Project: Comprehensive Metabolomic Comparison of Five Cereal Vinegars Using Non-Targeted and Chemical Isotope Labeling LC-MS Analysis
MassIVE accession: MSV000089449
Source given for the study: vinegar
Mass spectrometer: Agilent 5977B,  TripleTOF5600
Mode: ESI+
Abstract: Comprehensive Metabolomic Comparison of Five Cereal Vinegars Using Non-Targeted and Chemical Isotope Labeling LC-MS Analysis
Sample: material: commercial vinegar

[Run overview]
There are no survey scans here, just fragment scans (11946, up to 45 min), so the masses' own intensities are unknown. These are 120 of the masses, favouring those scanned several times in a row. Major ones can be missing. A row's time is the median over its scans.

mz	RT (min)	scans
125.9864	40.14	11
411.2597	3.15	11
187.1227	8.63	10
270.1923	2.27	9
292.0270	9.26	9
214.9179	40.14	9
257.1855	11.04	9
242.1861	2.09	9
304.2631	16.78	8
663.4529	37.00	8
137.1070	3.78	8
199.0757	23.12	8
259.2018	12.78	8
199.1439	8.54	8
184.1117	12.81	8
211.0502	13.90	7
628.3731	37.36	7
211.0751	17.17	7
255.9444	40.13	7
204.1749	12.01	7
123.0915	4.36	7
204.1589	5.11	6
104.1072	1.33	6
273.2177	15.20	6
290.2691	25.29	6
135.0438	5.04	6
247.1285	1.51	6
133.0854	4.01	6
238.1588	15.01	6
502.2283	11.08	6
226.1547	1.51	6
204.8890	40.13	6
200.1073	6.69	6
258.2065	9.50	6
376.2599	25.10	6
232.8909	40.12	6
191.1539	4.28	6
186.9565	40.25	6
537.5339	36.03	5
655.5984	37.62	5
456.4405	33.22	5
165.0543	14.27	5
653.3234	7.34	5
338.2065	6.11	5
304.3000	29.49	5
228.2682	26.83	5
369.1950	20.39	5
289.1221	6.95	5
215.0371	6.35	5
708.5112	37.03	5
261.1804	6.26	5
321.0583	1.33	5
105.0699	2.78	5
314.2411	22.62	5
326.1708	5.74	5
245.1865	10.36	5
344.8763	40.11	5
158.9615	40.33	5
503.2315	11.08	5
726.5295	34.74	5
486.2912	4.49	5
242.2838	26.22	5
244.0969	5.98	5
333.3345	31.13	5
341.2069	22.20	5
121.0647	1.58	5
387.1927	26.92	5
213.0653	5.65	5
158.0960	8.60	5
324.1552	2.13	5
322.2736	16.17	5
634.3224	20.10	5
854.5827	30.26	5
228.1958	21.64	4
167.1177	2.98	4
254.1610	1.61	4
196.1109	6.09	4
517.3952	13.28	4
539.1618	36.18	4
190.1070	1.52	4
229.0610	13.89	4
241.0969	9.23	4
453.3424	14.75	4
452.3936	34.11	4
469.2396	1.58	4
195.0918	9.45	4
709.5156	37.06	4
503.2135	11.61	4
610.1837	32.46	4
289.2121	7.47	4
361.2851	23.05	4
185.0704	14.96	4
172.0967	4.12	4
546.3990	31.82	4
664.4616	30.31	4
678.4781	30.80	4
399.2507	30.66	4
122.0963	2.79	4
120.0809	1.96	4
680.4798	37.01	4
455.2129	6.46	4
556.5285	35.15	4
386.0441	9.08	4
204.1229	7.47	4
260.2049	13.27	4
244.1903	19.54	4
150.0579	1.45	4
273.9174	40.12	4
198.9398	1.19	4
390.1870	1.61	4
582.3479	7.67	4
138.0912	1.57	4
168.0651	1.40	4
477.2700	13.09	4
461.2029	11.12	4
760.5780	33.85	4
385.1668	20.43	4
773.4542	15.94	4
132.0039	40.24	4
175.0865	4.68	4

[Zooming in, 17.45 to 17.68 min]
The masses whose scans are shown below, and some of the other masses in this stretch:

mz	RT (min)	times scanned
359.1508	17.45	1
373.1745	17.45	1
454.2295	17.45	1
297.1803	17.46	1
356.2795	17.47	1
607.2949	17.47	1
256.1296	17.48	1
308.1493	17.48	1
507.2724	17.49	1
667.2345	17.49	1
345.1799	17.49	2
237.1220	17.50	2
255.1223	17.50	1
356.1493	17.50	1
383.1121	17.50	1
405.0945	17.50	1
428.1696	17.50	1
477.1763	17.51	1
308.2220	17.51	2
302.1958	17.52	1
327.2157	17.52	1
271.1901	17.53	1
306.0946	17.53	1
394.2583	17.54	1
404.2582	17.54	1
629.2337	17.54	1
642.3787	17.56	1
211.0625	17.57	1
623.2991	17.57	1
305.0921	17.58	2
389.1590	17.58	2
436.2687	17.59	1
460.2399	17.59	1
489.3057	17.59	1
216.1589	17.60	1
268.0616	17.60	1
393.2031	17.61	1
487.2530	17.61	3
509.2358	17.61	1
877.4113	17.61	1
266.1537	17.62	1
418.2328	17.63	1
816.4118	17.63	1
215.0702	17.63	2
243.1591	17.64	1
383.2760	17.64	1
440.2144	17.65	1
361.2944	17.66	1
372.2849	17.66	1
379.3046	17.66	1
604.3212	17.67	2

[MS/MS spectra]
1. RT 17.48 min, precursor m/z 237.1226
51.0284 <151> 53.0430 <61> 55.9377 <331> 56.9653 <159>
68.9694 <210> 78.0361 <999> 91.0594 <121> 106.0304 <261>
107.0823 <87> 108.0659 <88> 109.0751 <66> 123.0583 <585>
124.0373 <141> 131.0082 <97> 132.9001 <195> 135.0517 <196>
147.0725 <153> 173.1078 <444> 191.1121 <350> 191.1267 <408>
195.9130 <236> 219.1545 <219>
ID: Tentative composition C12H17N2O3+. Much of the strong signal is not assigned to this ion.

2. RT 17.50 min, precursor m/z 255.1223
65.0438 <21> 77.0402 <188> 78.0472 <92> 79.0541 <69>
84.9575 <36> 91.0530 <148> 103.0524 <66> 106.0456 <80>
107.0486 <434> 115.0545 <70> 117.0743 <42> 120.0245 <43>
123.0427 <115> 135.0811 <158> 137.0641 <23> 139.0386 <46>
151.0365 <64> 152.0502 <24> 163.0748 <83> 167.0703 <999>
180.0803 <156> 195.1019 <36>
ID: C13H19O5+; most likely C13H18O5 as [M+H]+. No structure assigned. Confidence 0.94.
Chance of each structure for C13H18O5 [M+H]+:
COc1cc(CCCOC(C)=O)cc(OC)c1O (in silico) 0.19
not listed 0.81
Fragment ions:
m/z 79.0541 C6H7+ (C7H12O5 lost)
m/z 107.0486 C7H7O+ (C6H12O4 lost)
m/z 115.0545 C9H7+
m/z 135.0811 C9H11O+ (C4H8O4 lost)
m/z 139.0386 C7H7O3+ (C6H12O2 lost)
m/z 163.0748 C10H11O2+ (C3H8O3 lost)
m/z 167.0703 C9H11O3+ (C4H8O2 lost)

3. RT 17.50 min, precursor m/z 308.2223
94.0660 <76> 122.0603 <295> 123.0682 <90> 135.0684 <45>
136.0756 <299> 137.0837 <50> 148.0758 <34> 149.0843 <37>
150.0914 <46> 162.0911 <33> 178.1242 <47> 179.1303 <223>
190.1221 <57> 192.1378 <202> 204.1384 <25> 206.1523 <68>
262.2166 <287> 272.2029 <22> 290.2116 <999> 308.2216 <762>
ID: C18H30NO3+; most likely C18H29NO3 as [M+H]+. No structure assigned. Confidence 1.00.
Fragment ions:
m/z 94.0660 C6H8N+
m/z 122.0603 C7H8NO+ (C11H22O2 lost)
m/z 136.0756 C8H10NO+ (C10H20O2 lost)
m/z 150.0914 C9H12NO+ (C9H18O2 lost)
m/z 178.1242 C11H16NO+ (C7H14O2 lost)
m/z 179.1303 C11H17NO+•
m/z 190.1221 C12H16NO+ (C6H14O2 lost)
m/z 192.1378 C12H18NO+ (C6H12O2 lost)
m/z 262.2166 C17H28NO+ (CH2O2 lost)
m/z 290.2116 C18H28NO2+ (H2O lost)
m/z 308.2216 C18H30NO3+ precursor

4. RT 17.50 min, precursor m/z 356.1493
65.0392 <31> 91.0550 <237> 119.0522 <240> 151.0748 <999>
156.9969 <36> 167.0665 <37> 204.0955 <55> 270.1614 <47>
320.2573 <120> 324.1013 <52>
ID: Ion formula C20H22NO5+; adduct and structure open. Confidence 0.92.
Fragment ions:
m/z 91.0550 C7H7+
m/z 151.0748 C9H11O2+

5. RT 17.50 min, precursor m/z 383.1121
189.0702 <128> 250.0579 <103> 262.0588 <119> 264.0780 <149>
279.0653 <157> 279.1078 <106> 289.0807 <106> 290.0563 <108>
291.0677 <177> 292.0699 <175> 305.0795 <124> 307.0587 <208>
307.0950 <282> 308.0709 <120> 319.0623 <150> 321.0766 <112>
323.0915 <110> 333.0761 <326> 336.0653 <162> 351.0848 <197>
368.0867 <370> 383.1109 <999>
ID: Ion formula C21H19O7+; adduct and structure open. Confidence 1.00.
Fragment ions:
m/z 189.0702 C15H9+ (C6H10O7 lost)
m/z 264.0780 C17H12O3+•
m/z 279.0653 C17H11O4+ (C4H8O3 lost)
m/z 290.0563 C18H10O4+•
m/z 291.0677 C18H11O4+ (C3H8O3 lost)
m/z 305.0795 C19H13O4+ (C2H6O3 lost)
m/z 307.0587 C18H11O5+ (C3H8O2 lost)
m/z 307.0950 C19H15O4+ (C2H4O3 lost)
m/z 308.0709 C18H12O5+•
m/z 319.0623 C19H11O5+
m/z 321.0766 C19H13O5+ (C2H6O2 lost)
m/z 323.0915 C19H15O5+ (C2H4O2 lost)
m/z 333.0761 C20H13O5+
m/z 336.0653 C19H12O6+•
m/z 351.0848 C20H15O6+ (CH4O lost)
m/z 383.1109 C21H19O7+ precursor

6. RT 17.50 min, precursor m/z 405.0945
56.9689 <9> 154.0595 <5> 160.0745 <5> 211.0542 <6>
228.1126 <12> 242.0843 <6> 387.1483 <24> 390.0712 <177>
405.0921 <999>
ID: Tentative composition C21H18NaO7+. Confidence 0.63.
Fragment ions:
m/z 390.0712 C20H15NaO7+•
m/z 405.0921 C21H18NaO7+ precursor

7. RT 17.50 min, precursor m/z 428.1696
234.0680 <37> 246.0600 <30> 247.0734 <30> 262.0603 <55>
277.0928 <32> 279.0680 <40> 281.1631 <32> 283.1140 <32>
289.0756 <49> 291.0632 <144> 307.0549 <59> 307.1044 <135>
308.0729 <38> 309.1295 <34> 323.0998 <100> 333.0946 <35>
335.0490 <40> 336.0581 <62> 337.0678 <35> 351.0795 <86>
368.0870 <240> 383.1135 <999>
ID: Tentative composition C23H26NO7+. Confidence 0.85.
Chance of each structure:
Narceine, COc1ccc(C(=O)Cc2c(CCN(C)C)cc3c(c2OC)OCO3)c(C(=O)O)c1OC as [M+H-H2O]+ 0.09
COc1cc(C2c3cc4c(cc3C(N(C)C)C3COC(=O)C23)OCO4)cc(OC)c1O as [M+H]+ 0.03
not listed 0.88
Fragment ions:
m/z 307.1044 C15H17NO6+•
m/z 383.1135 C21H19O7+ (C2H7N lost)

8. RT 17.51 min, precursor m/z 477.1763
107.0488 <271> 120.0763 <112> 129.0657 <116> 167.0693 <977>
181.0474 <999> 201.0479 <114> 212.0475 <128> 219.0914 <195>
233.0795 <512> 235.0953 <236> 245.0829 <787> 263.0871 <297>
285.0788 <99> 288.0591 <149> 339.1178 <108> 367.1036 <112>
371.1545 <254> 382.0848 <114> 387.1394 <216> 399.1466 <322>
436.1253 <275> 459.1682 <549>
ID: Neutral losses: H2O to 459.1682. Fragments with one fitting formula: 129.0657 C5H9N2O2+. Tentative formulas, best first: C25H25N4O6+, score 0.20. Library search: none.

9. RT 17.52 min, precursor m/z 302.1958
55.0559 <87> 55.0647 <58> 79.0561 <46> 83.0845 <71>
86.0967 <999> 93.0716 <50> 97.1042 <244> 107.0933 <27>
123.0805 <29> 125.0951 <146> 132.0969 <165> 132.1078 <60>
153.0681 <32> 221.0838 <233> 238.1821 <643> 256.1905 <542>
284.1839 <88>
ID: Tentative composition C15H28NO5+. The call may need more than this one scan. Confidence 0.70.
Fragment ions:
m/z 86.0967 C5H12N+
m/z 238.1821 C14H24NO2+ (CH2O2 + H2O lost)
m/z 256.1905 C14H26NO3+ (CH2O2 lost)

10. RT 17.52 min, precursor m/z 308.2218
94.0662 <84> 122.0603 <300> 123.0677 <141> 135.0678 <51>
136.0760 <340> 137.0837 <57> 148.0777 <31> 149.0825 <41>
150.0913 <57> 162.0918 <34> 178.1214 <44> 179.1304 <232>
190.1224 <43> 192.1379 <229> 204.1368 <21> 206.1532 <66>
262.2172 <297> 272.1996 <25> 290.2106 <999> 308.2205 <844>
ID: C18H30NO3+; most likely C18H29NO3 as [M+H]+. No structure assigned. Confidence 1.00.
Fragment ions:
m/z 94.0662 C6H8N+
m/z 122.0603 C7H8NO+ (C11H22O2 lost)
m/z 123.0677 C7H9NO+•
m/z 136.0760 C8H10NO+ (C10H20O2 lost)
m/z 150.0913 C9H12NO+ (C9H18O2 lost)
m/z 179.1304 C11H17NO+•
m/z 190.1224 C12H16NO+ (C6H14O2 lost)
m/z 192.1379 C12H18NO+ (C6H12O2 lost)
m/z 206.1532 C13H20NO+ (C5H10O2 lost)
m/z 262.2172 C17H28NO+ (CH2O2 lost)
m/z 290.2106 C18H28NO2+ (H2O lost)
m/z 308.2205 C18H30NO3+ precursor

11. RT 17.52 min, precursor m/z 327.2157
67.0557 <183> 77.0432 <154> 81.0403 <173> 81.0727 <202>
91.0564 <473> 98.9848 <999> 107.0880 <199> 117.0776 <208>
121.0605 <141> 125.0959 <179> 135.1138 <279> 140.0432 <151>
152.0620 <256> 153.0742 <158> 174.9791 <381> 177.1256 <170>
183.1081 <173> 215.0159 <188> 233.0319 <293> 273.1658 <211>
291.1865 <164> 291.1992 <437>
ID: Tentative composition C18H31O5+. This scan alone may not settle the call. Much of the strong signal is not assigned to this ion.

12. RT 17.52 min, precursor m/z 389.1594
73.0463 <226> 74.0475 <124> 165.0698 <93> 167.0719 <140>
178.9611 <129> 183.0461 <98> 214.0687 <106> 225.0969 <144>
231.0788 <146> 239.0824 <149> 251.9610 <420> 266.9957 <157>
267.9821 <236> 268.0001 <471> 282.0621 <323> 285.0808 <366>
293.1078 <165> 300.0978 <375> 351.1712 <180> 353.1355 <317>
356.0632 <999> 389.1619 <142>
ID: Tentative composition C21H25O7+. Much of the strong signal is not assigned to this ion.

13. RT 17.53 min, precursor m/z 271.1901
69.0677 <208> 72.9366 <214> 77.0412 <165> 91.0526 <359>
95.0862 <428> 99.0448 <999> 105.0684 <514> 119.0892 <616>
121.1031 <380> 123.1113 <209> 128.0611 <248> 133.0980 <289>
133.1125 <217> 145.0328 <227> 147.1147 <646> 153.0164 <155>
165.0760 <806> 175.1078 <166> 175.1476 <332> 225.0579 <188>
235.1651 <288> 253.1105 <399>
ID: Tentative composition C15H27O4+.

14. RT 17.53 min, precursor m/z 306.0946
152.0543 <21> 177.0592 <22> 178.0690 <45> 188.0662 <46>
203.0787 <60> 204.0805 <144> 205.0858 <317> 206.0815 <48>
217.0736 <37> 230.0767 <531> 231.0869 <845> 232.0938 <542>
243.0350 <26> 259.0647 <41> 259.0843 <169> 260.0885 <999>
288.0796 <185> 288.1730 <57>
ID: Ion formula C18H13N2O3+; adduct and structure open. The selected precursor is its M+1 isotope peak.

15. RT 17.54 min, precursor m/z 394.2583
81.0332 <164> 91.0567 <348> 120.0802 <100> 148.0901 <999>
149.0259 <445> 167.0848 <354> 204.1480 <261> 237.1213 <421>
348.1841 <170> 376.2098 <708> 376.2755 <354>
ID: Tentative composition C22H36NO5+.

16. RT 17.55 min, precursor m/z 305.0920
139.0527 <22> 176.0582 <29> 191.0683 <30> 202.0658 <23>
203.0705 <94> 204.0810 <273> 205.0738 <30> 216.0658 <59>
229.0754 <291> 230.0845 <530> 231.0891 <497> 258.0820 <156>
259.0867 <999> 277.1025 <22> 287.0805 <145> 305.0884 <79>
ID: C18H13N2O3+; most likely C18H12N2O3 as [M+H]+. No structure assigned. Confidence 0.97.
Fragment ions:
m/z 204.0810 C15H10N+ (C3H3NO3 lost)
m/z 216.0658 C12H10NO3+ (C6H3N lost)
m/z 229.0754 C16H9N2+ (C2H4O3 lost)
m/z 230.0845 C16H10N2+•
m/z 259.0867 C17H11N2O+ (CH2O2 lost)
m/z 287.0805 C18H11N2O2+ (H2O lost)

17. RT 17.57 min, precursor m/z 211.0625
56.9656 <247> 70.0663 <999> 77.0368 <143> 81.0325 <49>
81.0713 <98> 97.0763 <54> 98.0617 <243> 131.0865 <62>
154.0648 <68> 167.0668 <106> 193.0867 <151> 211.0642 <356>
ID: Fragments with one fitting formula: 131.0865 C10H11+, 97.0763 C5H9N2+, 70.0663 C4H8N+. Commonly read as 70.0663 (proline immonium), though other structures fit. Tentative formulas, best first: C10H12ClN2O+, score 0.09. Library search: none.

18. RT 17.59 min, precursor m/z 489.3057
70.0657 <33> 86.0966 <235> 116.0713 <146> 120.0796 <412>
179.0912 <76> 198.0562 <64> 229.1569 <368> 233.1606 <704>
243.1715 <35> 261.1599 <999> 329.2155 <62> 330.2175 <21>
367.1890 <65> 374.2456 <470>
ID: C26H41N4O5+; most likely C26H40N4O5 as [M+H]+. No structure assigned. Confidence 0.98.
Fragment ions:
m/z 86.0966 C5H12N+
m/z 116.0713 C5H10NO2+
m/z 179.0912 C7H15O5+
m/z 198.0562 C12H8NO2+
m/z 229.1569 C11H21N2O3+
m/z 233.1606 C9H21N4O3+
m/z 261.1599 C15H21N2O2+
m/z 367.1890 C23H27O4+
m/z 374.2456 C21H32N3O3+ (C5H9NO2 lost)

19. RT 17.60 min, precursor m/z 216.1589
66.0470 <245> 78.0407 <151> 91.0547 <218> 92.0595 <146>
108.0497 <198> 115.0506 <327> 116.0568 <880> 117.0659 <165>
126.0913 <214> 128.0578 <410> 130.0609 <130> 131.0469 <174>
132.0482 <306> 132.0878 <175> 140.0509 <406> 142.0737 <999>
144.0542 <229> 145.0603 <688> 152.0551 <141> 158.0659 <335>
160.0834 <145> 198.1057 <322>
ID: Tentative composition C11H22NO3+. Much of the strong signal is not assigned to this ion.

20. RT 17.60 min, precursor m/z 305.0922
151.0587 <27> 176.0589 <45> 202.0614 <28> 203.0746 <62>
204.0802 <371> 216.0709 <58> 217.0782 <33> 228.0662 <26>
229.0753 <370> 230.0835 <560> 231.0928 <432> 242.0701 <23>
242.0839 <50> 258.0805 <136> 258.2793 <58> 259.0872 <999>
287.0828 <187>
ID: C18H13N2O3+; most likely C18H12N2O3 as [M+H]+. No structure assigned. Confidence 0.96.
Fragment ions:
m/z 204.0802 C15H10N+ (C3H3NO3 lost)
m/z 229.0753 C16H9N2+ (C2H4O3 lost)
m/z 230.0835 C16H10N2+•
m/z 231.0928 C16H11N2+ (C2H2O3 lost)
m/z 258.0805 C17H10N2O+•
m/z 259.0872 C17H11N2O+ (CH2O2 lost)
m/z 287.0828 C18H11N2O2+ (H2O lost)

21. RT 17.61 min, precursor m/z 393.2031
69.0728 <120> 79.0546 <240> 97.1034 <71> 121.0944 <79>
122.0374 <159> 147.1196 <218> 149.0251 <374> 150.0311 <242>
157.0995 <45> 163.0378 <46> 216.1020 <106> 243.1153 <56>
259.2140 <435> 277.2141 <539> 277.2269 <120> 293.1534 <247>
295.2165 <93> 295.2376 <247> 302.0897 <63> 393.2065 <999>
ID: Tentative composition C23H30NaO4+.

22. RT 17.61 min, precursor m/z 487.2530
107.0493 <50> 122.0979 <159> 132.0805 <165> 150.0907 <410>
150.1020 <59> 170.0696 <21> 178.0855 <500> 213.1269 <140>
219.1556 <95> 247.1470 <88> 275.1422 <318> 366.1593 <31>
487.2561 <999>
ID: Fragments with one fitting formula: 132.0805 C9H10N+, 122.0979 C8H12N+. No confident formula. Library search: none.

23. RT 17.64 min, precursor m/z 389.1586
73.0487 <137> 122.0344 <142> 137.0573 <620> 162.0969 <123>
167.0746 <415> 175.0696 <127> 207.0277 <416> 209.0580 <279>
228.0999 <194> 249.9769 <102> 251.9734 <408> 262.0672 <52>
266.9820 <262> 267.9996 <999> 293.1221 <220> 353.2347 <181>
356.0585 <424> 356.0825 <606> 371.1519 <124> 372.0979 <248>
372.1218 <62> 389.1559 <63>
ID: Tentative composition C21H25O7+. Much of the strong signal is not assigned to this ion.

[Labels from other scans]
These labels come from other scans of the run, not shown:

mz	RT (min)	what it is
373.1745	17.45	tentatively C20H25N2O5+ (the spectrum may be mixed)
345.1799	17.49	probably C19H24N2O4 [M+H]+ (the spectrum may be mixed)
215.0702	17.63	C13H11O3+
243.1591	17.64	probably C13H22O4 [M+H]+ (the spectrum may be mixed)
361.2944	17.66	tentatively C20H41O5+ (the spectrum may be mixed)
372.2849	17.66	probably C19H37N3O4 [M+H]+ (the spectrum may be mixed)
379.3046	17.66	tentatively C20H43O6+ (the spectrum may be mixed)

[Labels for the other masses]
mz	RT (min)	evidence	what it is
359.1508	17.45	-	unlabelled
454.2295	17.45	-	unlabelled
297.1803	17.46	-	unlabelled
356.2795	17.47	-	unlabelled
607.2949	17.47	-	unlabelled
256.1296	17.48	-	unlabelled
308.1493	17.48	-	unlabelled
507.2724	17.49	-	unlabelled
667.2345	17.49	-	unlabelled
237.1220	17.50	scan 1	tentatively C12H17N2O3+ (the spectrum may be mixed)
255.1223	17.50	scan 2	probably C13H18O5 [M+H]+
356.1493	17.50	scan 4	C20H22NO5+
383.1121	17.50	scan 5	C21H19O7+
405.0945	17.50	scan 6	tentatively C21H18NaO7+
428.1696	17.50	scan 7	tentatively C23H26NO7+
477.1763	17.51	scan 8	unlabelled
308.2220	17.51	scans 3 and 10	probably C18H29NO3 [M+H]+
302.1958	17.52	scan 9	tentatively C15H28NO5+
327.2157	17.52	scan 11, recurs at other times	tentatively C18H31O5+ (the spectrum may be mixed) (perhaps background, or a peak's tail)
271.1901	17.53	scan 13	tentatively C15H27O4+
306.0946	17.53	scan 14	perhaps an isotope peak of C18H13N2O3+
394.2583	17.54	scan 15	tentatively C22H36NO5+
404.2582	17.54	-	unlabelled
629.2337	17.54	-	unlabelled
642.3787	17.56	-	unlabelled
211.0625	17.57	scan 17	unlabelled
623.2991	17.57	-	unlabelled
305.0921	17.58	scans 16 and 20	probably C18H12N2O3 [M+H]+
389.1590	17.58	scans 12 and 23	tentatively C21H25O7+ (the spectrum may be mixed)
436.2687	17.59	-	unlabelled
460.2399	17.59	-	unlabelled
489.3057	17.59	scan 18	probably C26H40N4O5 [M+H]+
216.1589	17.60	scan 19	tentatively C11H22NO3+ (the spectrum may be mixed)
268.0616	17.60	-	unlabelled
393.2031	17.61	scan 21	tentatively C23H30NaO4+
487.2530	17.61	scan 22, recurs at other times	unlabelled (perhaps background, or a peak's tail)
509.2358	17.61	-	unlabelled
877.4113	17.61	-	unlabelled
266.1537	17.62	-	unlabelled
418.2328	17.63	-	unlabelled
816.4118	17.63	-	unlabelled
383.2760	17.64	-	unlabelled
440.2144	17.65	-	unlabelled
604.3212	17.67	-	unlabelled